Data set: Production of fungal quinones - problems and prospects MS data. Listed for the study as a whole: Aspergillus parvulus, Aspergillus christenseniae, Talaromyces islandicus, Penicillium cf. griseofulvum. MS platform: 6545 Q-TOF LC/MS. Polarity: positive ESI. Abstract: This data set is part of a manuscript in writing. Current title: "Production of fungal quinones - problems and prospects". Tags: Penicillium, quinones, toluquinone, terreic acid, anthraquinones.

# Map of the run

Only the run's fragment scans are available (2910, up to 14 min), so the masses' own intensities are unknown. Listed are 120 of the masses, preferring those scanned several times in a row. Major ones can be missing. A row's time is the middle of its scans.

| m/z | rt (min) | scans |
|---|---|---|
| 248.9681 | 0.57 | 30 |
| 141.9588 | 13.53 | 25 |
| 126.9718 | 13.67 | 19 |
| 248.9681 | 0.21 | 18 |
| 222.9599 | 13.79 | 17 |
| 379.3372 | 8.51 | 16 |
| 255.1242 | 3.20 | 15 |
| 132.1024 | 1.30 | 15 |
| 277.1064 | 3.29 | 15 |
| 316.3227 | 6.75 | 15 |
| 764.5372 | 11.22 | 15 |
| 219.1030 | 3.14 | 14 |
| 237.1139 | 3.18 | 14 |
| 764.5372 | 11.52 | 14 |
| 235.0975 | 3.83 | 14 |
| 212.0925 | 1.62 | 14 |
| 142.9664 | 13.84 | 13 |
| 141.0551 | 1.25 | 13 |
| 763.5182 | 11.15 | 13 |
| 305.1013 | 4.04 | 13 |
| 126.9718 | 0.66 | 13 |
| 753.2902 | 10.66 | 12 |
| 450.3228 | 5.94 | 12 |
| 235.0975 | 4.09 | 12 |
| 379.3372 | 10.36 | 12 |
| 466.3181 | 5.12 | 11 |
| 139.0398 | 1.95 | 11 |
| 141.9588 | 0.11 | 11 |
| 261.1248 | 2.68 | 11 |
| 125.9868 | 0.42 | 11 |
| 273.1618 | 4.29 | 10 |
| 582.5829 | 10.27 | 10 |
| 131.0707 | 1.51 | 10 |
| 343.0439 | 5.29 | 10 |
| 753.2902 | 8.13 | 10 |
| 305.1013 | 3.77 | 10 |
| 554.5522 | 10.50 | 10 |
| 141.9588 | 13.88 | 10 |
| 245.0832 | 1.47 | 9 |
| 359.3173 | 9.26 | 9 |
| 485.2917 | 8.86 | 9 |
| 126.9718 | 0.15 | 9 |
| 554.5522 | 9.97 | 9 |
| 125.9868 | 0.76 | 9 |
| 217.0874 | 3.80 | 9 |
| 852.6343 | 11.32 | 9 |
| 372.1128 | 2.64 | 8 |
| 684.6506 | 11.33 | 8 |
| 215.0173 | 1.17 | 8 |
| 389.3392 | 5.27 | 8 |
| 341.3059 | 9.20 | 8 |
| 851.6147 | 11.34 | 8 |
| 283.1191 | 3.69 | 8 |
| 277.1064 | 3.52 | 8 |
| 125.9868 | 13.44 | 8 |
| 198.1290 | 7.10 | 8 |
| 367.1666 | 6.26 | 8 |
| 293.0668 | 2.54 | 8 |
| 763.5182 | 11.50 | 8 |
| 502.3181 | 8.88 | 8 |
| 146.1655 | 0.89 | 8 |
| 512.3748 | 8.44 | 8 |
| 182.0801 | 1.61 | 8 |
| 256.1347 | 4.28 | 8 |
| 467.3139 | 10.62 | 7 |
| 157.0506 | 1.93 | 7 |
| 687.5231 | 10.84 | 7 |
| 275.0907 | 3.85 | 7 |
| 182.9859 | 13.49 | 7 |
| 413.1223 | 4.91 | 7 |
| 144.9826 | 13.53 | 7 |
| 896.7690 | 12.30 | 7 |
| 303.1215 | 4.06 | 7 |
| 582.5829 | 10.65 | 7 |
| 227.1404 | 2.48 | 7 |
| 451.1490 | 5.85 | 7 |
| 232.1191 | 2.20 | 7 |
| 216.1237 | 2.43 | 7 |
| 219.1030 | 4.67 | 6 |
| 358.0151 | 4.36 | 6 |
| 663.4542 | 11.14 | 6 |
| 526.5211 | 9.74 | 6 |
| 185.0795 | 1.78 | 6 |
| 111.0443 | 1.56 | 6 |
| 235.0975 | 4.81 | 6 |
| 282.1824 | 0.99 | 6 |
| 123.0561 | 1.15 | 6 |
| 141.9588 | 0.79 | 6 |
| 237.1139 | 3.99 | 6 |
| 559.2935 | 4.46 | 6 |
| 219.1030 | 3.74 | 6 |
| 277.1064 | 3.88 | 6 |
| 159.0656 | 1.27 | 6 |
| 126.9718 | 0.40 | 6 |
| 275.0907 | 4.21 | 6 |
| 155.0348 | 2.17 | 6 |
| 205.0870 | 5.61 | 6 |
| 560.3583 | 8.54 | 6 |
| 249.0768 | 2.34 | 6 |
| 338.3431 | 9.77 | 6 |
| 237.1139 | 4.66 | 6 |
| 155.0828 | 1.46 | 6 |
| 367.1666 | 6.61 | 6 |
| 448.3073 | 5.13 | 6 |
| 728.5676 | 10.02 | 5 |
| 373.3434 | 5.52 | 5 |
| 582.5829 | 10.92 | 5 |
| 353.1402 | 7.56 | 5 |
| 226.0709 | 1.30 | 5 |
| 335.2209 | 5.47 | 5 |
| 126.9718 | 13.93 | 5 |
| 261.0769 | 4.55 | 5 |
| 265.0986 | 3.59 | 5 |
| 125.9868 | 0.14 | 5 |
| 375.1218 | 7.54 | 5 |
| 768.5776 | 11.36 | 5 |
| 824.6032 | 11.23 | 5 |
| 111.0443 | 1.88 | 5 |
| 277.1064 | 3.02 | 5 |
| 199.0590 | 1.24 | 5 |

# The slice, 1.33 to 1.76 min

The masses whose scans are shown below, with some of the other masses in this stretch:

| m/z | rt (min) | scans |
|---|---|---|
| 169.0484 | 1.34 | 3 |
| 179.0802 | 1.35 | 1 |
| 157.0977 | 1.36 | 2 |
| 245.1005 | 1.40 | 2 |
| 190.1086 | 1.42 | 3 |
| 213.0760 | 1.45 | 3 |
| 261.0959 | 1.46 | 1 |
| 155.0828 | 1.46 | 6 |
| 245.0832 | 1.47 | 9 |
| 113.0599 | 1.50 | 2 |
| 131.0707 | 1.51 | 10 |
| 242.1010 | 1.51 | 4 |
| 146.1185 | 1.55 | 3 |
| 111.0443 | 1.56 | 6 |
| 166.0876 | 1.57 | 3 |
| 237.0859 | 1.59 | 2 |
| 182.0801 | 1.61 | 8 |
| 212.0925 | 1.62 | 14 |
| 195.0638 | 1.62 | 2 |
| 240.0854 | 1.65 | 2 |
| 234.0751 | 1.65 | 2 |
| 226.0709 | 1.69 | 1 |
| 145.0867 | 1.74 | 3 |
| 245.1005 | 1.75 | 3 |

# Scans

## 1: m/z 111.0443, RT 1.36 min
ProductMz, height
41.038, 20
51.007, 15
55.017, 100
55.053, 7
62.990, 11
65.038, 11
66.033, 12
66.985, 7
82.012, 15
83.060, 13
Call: Ion formula C6H7O2+; adduct and structure open. Confidence 0.96.
Fragment ions: m/z 41.038 C3H5+; m/z 55.017 C3H3O+; m/z 55.053 C4H7+; m/z 65.038 C5H5+
Candidates for C6H6O2 [M+H]+, with the chance of each: 2-Acetylfuran, CC(=O)c1ccco1 0.22; not listed 0.78

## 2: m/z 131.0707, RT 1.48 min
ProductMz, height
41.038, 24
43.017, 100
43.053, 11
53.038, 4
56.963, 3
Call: Neutral formula C6H10O3 ([M+H]+); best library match Mevalolactone, SMILES CC1(O)CCOC(=O)C1.
Fragment ions: m/z 41.038 C3H5+; m/z 43.017 C2H3O+; m/z 43.053 C3H7+; m/z 53.038 C4H5+

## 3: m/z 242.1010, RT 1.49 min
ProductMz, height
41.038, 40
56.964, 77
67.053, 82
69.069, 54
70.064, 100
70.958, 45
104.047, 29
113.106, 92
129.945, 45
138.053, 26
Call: [M+Na]+ of C9H17NO5, probably pantothenic acid, CC(C)(CO)C(O)C(=O)NCCC(=O)O. Confidence 0.71. Class: Organooxygen compounds. This scan alone may not settle the call.
Fragment ions: m/z 41.038 C3H5+; m/z 67.053 C5H7+; m/z 69.069 C5H9+; m/z 70.064 C4H8N+; m/z 104.047 C5H7NNa+
Candidates for C9H17NO5 [M+Na]+, with the chance of each: pantothenic acid, CC(C)(CO)C(O)C(=O)NCCC(=O)O 0.71; 3-[(2,4-dihydroxy-4-methylpentanoyl)amino]propanoic acid, CC(C)(O)CC(O)C(=O)NCCC(=O)O 0.06; CC(C)(CO)C(O)C(=O)OCCC(N)=O 0.05; not listed 0.18

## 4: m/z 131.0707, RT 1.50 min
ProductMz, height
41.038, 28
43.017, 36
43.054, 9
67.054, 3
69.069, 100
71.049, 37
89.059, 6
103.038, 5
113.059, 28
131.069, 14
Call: Level 2: Mevalolactone | C6H10O3 | [M+H]+ | CC1(O)CCOC(=O)C1.
Fragment ions: m/z 41.038 C3H5+; m/z 43.017 C2H3O+; m/z 43.054 C3H7+; m/z 67.054 C5H7+; m/z 69.069 C5H9+; m/z 71.049 C4H7O+; m/z 89.059 C4H9O2+; m/z 103.038 C4H7O3+; m/z 113.059 C6H9O2+; m/z 131.069 C6H11O3+ precursor

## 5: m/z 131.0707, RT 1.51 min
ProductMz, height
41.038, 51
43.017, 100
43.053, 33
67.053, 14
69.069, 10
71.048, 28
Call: Putatively Mevalolactone (C6H10O3, [M+H]+): OC1(C)CCOC(=O)C1.
Fragment ions: m/z 41.038 C3H5+; m/z 43.017 C2H3O+; m/z 43.053 C3H7+; m/z 67.053 C5H7+; m/z 69.069 C5H9+; m/z 71.048 C4H7O+

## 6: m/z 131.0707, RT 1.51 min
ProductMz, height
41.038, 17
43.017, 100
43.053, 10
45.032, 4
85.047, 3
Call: [M+H]+, C6H10O3, CC1(O)CCOC(=O)C1, Mevalolactone [level 2].
Fragment ions: m/z 41.038 C3H5+; m/z 43.017 C2H3O+

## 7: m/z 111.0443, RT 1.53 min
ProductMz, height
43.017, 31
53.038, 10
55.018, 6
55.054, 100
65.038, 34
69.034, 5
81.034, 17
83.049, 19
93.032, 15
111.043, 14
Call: Ion formula C6H7O2+; adduct and structure open. Confidence 1.00.
Fragment ions: m/z 43.017 C2H3O+; m/z 53.038 C4H5+; m/z 55.018 C3H3O+; m/z 55.054 C4H7+; m/z 65.038 C5H5+; m/z 69.034 C4H5O+; m/z 81.034 C5H5O+; m/z 83.049 C5H7O+; m/z 93.032 C6H5O+; m/z 111.043 C6H7O2+ precursor

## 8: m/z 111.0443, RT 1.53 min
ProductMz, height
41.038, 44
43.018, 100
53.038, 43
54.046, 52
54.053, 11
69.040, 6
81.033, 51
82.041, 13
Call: Ion formula C6H7O2+; adduct and structure open. Confidence 0.98.
Fragment ions: m/z 41.038 C3H5+; m/z 43.018 C2H3O+; m/z 53.038 C4H5+; m/z 81.033 C5H5O+

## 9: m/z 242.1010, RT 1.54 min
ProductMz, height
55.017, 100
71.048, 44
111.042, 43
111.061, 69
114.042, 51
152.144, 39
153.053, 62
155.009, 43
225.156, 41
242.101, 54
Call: Low-mass fragments fit 55.017 C3H3O+.

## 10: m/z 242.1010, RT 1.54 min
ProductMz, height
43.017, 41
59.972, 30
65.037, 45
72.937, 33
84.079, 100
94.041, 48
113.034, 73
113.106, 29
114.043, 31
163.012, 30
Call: Ion formula C9H17NNaO5+; adduct and structure open. This scan alone may not settle the call.

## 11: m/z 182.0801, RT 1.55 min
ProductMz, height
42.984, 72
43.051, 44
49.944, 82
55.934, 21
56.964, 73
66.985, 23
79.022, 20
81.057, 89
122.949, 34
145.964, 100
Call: Ion formula C7H13NNaO3+; adduct and structure open. Another ion of the same compound would help confirm this. Much of the strong signal is not assigned to this ion.

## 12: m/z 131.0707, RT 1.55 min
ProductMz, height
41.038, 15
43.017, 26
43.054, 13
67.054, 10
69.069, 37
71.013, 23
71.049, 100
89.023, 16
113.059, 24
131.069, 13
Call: C6H10O3, [M+H]+: Mevalolactone or an isomer (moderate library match). CC1(O)CCOC(=O)C1.
Fragment ions: m/z 41.038 C3H5+; m/z 43.017 C2H3O+; m/z 43.054 C3H7+; m/z 67.054 C5H7+; m/z 69.069 C5H9+; m/z 71.049 C4H7O+; m/z 113.059 C6H9O2+; m/z 131.069 C6H11O3+ precursor

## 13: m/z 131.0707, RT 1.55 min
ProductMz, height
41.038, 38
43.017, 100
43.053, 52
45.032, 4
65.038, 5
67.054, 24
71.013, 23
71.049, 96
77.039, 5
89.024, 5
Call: [M+H]+, C6H10O3, C1(C)(O)CCOC(=O)C1, Mevalolactone [level 2].
Fragment ions: m/z 41.038 C3H5+; m/z 43.017 C2H3O+; m/z 43.053 C3H7+; m/z 65.038 C5H5+; m/z 67.054 C5H7+; m/z 71.049 C4H7O+

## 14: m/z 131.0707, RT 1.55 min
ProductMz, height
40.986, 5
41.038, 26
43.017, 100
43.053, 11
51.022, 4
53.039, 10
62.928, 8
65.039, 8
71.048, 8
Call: Putatively Mevalolactone (C6H10O3, [M+H]+): C1C(=O)OCCC1(C)O.
Fragment ions: m/z 41.038 C3H5+; m/z 43.017 C2H3O+; m/z 43.053 C3H7+; m/z 53.039 C4H5+; m/z 65.039 C5H5+; m/z 71.048 C4H7O+

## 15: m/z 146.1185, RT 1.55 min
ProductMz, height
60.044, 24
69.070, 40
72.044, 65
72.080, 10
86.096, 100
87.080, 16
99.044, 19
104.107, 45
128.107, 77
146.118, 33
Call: Ion formula C7H16NO2+; adduct and structure open. Confidence 1.00.
Fragment ions: m/z 60.044 C2H6NO+; m/z 69.070 C5H9+; m/z 72.044 C3H6NO+; m/z 72.080 C4H10N+; m/z 86.096 C5H12N+; m/z 87.080 C5H11O+; m/z 104.107 C5H14NO+; m/z 128.107 C7H14NO+; m/z 146.118 C7H16NO2+ precursor

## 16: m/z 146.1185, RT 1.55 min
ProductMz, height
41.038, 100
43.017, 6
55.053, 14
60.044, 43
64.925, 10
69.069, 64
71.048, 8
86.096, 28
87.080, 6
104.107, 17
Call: Ion formula C7H16NO2+; adduct and structure open. Confidence 1.00.
Fragment ions: m/z 41.038 C3H5+; m/z 43.017 C2H3O+; m/z 55.053 C4H7+; m/z 60.044 C2H6NO+; m/z 69.069 C5H9+; m/z 71.048 C4H7O+; m/z 86.096 C5H12N+; m/z 87.080 C5H11O+; m/z 104.107 C5H14NO+

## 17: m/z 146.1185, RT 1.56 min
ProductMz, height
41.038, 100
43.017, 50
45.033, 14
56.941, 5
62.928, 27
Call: Ion formula C7H16NO2+; adduct and structure open. Confidence 1.00.
Fragment ions: m/z 41.038 C3H5+; m/z 43.017 C2H3O+; m/z 45.033 C2H5O+

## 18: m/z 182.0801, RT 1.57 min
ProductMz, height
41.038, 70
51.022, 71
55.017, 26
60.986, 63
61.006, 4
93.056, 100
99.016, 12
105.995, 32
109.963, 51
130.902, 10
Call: Best ion formula, uncertain: C7H13NNaO3+. Another ion of the same compound would help confirm this.

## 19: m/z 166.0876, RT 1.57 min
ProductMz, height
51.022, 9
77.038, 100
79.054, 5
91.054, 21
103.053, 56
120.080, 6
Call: [M+H]+, C9H11NO2, NC(Cc1ccccc1)C(=O)O, Phenylalanine [level 2].
Fragment ions: m/z 51.022 C4H3+; m/z 77.038 C6H5+ phenyl; m/z 79.054 C6H7+ (piece *c1ccccc1); m/z 91.054 C7H7+ benzyl/tropylium; m/z 103.053 C8H7+; m/z 120.080 C8H10N+ phenylalanine immonium

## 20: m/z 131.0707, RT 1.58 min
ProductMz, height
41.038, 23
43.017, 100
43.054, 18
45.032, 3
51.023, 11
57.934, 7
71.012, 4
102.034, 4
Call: C6H10O3, seen as [M+H]+. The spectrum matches Mevalolactone, CC1(O)CCOC(=O)C1 (MSI level 2).
Fragment ions: m/z 41.038 C3H5+; m/z 43.017 C2H3O+; m/z 43.054 C3H7+

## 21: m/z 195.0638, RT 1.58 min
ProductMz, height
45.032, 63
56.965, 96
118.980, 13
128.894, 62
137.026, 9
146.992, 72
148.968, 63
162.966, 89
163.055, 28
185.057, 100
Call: Best ion formula, uncertain: C8H12NaO4+. This scan alone may not settle the call. Much of the strong signal is not assigned to this ion.

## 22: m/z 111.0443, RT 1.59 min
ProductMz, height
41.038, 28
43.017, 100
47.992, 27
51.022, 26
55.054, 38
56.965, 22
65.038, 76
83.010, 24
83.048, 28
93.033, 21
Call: Ion C6H7O2+, likely [M+H]+ of C6H6O2; structure open. Confidence 0.92.
Fragment ions: m/z 41.038 C3H5+; m/z 43.017 C2H3O+; m/z 51.022 C4H3+; m/z 55.054 C4H7+; m/z 65.038 C5H5+; m/z 83.048 C5H7O+; m/z 93.033 C6H5O+
Candidates for C6H6O2 [M+H]+, with the chance of each: 2-methyl-4h-pyran-4-one, Cc1cc(=O)cco1 0.16; 3-ethylcyclobut-3-ene-1,2-dione, CCc1cc(=O)c1=O 0.05; 3-methylpyran-4-one, Cc1coccc1=O 0.05; not listed 0.74

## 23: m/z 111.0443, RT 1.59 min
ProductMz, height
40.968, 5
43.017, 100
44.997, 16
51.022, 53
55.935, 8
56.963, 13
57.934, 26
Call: Ion C6H7O2+, likely [M+H]+ of C6H6O2; structure open. Confidence 0.82.
Fragment ions: m/z 43.017 C2H3O+; m/z 44.997 CHO2+; m/z 51.022 C4H3+
Candidates for C6H6O2 [M+H]+, with the chance of each: 2-Acetylfuran, CC(=O)c1ccco1 0.13; 5-Methylfurfural, Cc1ccc(C=O)o1 0.04; not listed 0.83

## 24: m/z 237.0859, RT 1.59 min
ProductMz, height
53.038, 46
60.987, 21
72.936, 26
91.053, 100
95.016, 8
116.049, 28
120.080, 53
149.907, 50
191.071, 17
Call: Best ion formula, uncertain: C9H14N2NaO4+. Another ion of the same compound would help confirm this. Confidence 0.58.
Fragment ions: m/z 53.038 C4H5+; m/z 91.053 C7H7+; m/z 116.049 C8H6N+; m/z 120.080 C8H10N+

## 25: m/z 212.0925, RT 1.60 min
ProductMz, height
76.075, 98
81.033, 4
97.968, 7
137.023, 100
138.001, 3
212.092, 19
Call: Ion C10H14NO4+, likely [M+H]+ of C10H13NO4; structure open. Confidence 0.99. Class: Benzene and substituted derivatives.
Fragment ions: m/z 76.075 C3H10NO+; m/z 137.023 C7H5O3+; m/z 212.092 C10H14NO4+ precursor
Candidates for C10H13NO4 [M+H]+, with the chance of each: 2,3-dihydroxy-N-(3-hydroxypropyl)benzamide, O=C(NCCCO)c1cccc(O)c1O 0.25; 2,5-dihydroxy-N-(3-hydroxypropyl)benzamide, O=C(NCCCO)c1cc(O)ccc1O (in silico) 0.03; not listed 0.72

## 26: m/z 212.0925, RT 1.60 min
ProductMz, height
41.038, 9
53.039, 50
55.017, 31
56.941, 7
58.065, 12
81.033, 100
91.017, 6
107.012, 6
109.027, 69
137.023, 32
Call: Ion C10H14NO4+, likely [M+H]+ of C10H13NO4; structure open. Confidence 1.00.
Fragment ions: m/z 41.038 C3H5+; m/z 53.039 C4H5+; m/z 55.017 C3H3O+; m/z 58.065 C3H8N+; m/z 81.033 C5H5O+; m/z 109.027 C6H5O2+; m/z 137.023 C7H5O3+
Candidates for C10H13NO4 [M+H]+, with the chance of each: 2,3-dihydroxy-N-(3-hydroxypropyl)benzamide, O=C(NCCCO)c1cccc(O)c1O 0.32; 2,5-dihydroxy-N-(2-hydroxypropyl)benzamide, CC(O)CNC(=O)c1cc(O)ccc1O 0.04; 2,5-dihydroxy-N-(3-hydroxypropyl)benzamide, O=C(NCCCO)c1cc(O)ccc1O (in silico) 0.04; not listed 0.60

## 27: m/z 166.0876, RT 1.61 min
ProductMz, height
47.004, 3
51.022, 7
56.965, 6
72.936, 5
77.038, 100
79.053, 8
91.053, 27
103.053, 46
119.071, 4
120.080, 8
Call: [M+H]+, C9H11NO2, NC(Cc1ccccc1)C(=O)O, Phenylalanine [level 2].
Fragment ions: m/z 51.022 C4H3+; m/z 77.038 C6H5+ phenyl; m/z 79.053 C6H7+ (piece *c1ccccc1); m/z 91.053 C7H7+ benzyl/tropylium; m/z 103.053 C8H7+; m/z 120.080 C8H10N+ phenylalanine immonium

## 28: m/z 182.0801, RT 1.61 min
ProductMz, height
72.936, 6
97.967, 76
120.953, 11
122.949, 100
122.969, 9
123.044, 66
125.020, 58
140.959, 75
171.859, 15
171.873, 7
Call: Best ion formula, uncertain: C7H13NNaO3+. Another ion of the same compound would help confirm this. Much of the strong signal is not assigned to this ion.

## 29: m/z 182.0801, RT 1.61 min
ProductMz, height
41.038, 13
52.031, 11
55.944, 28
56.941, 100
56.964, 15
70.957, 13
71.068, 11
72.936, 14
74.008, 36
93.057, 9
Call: Best ion formula, uncertain: C7H13NNaO3+. Another ion of the same compound would help confirm this. Much of the strong signal is not assigned to this ion.

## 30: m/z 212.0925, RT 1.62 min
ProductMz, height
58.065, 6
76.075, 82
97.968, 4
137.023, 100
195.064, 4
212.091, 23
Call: Ion C10H14NO4+, likely [M+H]+ of C10H13NO4; structure open. Confidence 0.99.
Fragment ions: m/z 58.065 C3H8N+; m/z 76.075 C3H10NO+; m/z 137.023 C7H5O3+; m/z 195.064 C10H11O4+; m/z 212.091 C10H14NO4+ precursor
Candidates for C10H13NO4 [M+H]+, with the chance of each: 2,3-dihydroxy-N-(3-hydroxypropyl)benzamide, O=C(NCCCO)c1cccc(O)c1O 0.25; 2,5-dihydroxy-N-(3-hydroxypropyl)benzamide, O=C(NCCCO)c1cc(O)ccc1O (in silico) 0.03; not listed 0.72

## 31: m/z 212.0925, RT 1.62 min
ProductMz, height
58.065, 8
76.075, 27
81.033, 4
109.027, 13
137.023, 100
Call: Ion formula C10H14NO4+; adduct and structure open. Confidence 1.00.
Fragment ions: m/z 58.065 C3H8N+; m/z 76.075 C3H10NO+; m/z 109.027 C6H5O2+; m/z 137.023 C7H5O3+

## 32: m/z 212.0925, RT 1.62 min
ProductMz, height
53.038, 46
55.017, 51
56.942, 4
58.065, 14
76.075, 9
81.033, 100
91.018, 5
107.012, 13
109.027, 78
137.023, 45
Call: Ion formula C10H14NO4+; adduct and structure open. Confidence 1.00. Class: Benzene and substituted derivatives.
Fragment ions: m/z 53.038 C4H5+; m/z 55.017 C3H3O+; m/z 58.065 C3H8N+; m/z 76.075 C3H10NO+; m/z 81.033 C5H5O+; m/z 109.027 C6H5O2+; m/z 137.023 C7H5O3+

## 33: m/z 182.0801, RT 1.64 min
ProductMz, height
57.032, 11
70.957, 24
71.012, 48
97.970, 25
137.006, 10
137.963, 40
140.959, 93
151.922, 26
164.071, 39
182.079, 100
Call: Best ion formula, uncertain: C7H13NNaO3+. Another ion of the same compound would help confirm this.

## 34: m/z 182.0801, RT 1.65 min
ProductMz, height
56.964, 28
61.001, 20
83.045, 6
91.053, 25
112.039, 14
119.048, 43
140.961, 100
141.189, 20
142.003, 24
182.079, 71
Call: Best ion formula, uncertain: C7H13NNaO3+. Another ion of the same compound would help confirm this. Much of the strong signal is not assigned to this ion.

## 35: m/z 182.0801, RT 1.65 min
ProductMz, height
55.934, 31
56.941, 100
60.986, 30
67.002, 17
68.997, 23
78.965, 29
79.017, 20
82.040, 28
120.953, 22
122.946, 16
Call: Best ion formula, uncertain: C7H13NNaO3+. Another ion of the same compound would help confirm this. Much of the strong signal is not assigned to this ion.

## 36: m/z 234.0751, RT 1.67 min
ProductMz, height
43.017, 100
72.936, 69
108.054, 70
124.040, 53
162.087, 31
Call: Comes out with scan 25, and together they fit one molecule, C10H13NO4, as [M+H]+ there and [M+Na]+ here. The ion is then C10H13NNaO4+.
Fragment ions: m/z 43.017 C2H3O+; m/z 124.040 C6H6NO2+

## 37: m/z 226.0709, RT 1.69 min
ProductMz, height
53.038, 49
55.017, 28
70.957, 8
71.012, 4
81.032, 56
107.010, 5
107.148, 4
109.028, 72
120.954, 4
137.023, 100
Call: Ion formula C10H12NO5+; adduct and structure open. Confidence 0.99.
Fragment ions: m/z 53.038 C4H5+; m/z 55.017 C3H3O+; m/z 81.032 C5H5O+; m/z 109.028 C6H5O2+; m/z 137.023 C7H5O3+

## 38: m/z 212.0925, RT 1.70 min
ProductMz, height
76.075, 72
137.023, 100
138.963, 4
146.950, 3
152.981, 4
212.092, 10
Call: Ion C10H14NO4+, likely [M+H]+ of C10H13NO4; structure open. This scan alone may not settle the call. Confidence 0.93.
Fragment ions: m/z 76.075 C3H10NO+; m/z 137.023 C7H5O3+; m/z 212.092 C10H14NO4+ precursor
Candidates for C10H13NO4 [M+H]+, with the chance of each: 2,3-dihydroxy-N-(3-hydroxypropyl)benzamide, O=C(NCCCO)c1cccc(O)c1O 0.29; 2,5-dihydroxy-N-(2-hydroxypropyl)benzamide, CC(O)CNC(=O)c1cc(O)ccc1O 0.04; 2,5-dihydroxy-N-(3-hydroxypropyl)benzamide, O=C(NCCCO)c1cc(O)ccc1O (in silico) 0.04; not listed 0.63

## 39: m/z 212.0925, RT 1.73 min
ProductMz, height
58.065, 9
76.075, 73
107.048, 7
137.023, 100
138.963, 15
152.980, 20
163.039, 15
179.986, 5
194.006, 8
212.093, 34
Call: Ion C10H14NO4+, likely [M+H]+ of C10H13NO4; structure open. This scan alone may not settle the call. Confidence 0.74.
Fragment ions: m/z 58.065 C3H8N+; m/z 76.075 C3H10NO+; m/z 107.048 C7H7O+; m/z 137.023 C7H5O3+; m/z 163.039 C9H7O3+; m/z 212.093 C10H14NO4+ precursor

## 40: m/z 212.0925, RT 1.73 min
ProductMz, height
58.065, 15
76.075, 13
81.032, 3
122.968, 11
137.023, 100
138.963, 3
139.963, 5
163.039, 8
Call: Ion C10H14NO4+, likely [M+H]+ of C10H13NO4; structure open. This scan alone may not settle the call. Confidence 0.93.
Fragment ions: m/z 58.065 C3H8N+; m/z 76.075 C3H10NO+; m/z 137.023 C7H5O3+; m/z 163.039 C9H7O3+
Candidates for C10H13NO4 [M+H]+, with the chance of each: 2,3-dihydroxy-N-(3-hydroxypropyl)benzamide, O=C(NCCCO)c1cccc(O)c1O 0.29; 2,5-dihydroxy-N-(2-hydroxypropyl)benzamide, CC(O)CNC(=O)c1cc(O)ccc1O 0.04; 2,5-dihydroxy-N-(3-hydroxypropyl)benzamide, O=C(NCCCO)c1cc(O)ccc1O (in silico) 0.04; not listed 0.63

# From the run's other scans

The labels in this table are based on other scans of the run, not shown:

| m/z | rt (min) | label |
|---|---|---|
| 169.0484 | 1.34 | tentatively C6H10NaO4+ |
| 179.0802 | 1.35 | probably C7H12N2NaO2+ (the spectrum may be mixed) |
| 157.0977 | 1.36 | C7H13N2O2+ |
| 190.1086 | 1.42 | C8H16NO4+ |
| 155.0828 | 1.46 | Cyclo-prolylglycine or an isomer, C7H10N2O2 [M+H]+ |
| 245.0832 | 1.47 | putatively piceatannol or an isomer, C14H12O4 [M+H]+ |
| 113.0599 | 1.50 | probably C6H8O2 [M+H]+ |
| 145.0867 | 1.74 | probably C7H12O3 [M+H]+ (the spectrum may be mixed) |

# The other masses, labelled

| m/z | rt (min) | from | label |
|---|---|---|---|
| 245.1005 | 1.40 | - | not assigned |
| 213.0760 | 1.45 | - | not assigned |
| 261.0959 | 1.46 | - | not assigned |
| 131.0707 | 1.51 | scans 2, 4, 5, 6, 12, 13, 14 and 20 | putatively Mevalolactone, C6H10O3 [M+H]+ |
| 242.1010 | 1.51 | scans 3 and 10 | likely pantothenic acid, C9H17NO5 [M+Na]+ |
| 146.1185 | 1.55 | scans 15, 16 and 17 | C7H16NO2+ |
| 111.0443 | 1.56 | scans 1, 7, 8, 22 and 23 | probably C6H6O2 [M+H]+ |
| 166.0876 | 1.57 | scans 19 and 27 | putatively Phenylalanine, C9H11NO2 [M+H]+ |
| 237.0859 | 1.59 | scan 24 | tentatively C9H14N2NaO4+ |
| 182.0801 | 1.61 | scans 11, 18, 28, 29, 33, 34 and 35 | probably C7H13NNaO3+ (the spectrum may be mixed) |
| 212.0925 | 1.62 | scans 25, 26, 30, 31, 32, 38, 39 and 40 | probably C10H13NO4 [M+H]+ |
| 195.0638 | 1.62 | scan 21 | tentatively C8H12NaO4+ (the spectrum may be mixed) |
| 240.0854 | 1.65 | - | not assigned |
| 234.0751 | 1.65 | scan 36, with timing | probably [M+Na]+ of the molecule that gives 212.0925 (C10H13NO4) |
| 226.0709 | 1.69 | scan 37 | C10H12NO5+ |
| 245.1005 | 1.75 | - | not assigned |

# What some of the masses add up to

- At 1.62 min, 2 masses probably come from one molecule, C10H13NO4: 212.0925 [M+H]+ and 234.0751 [M+Na]+.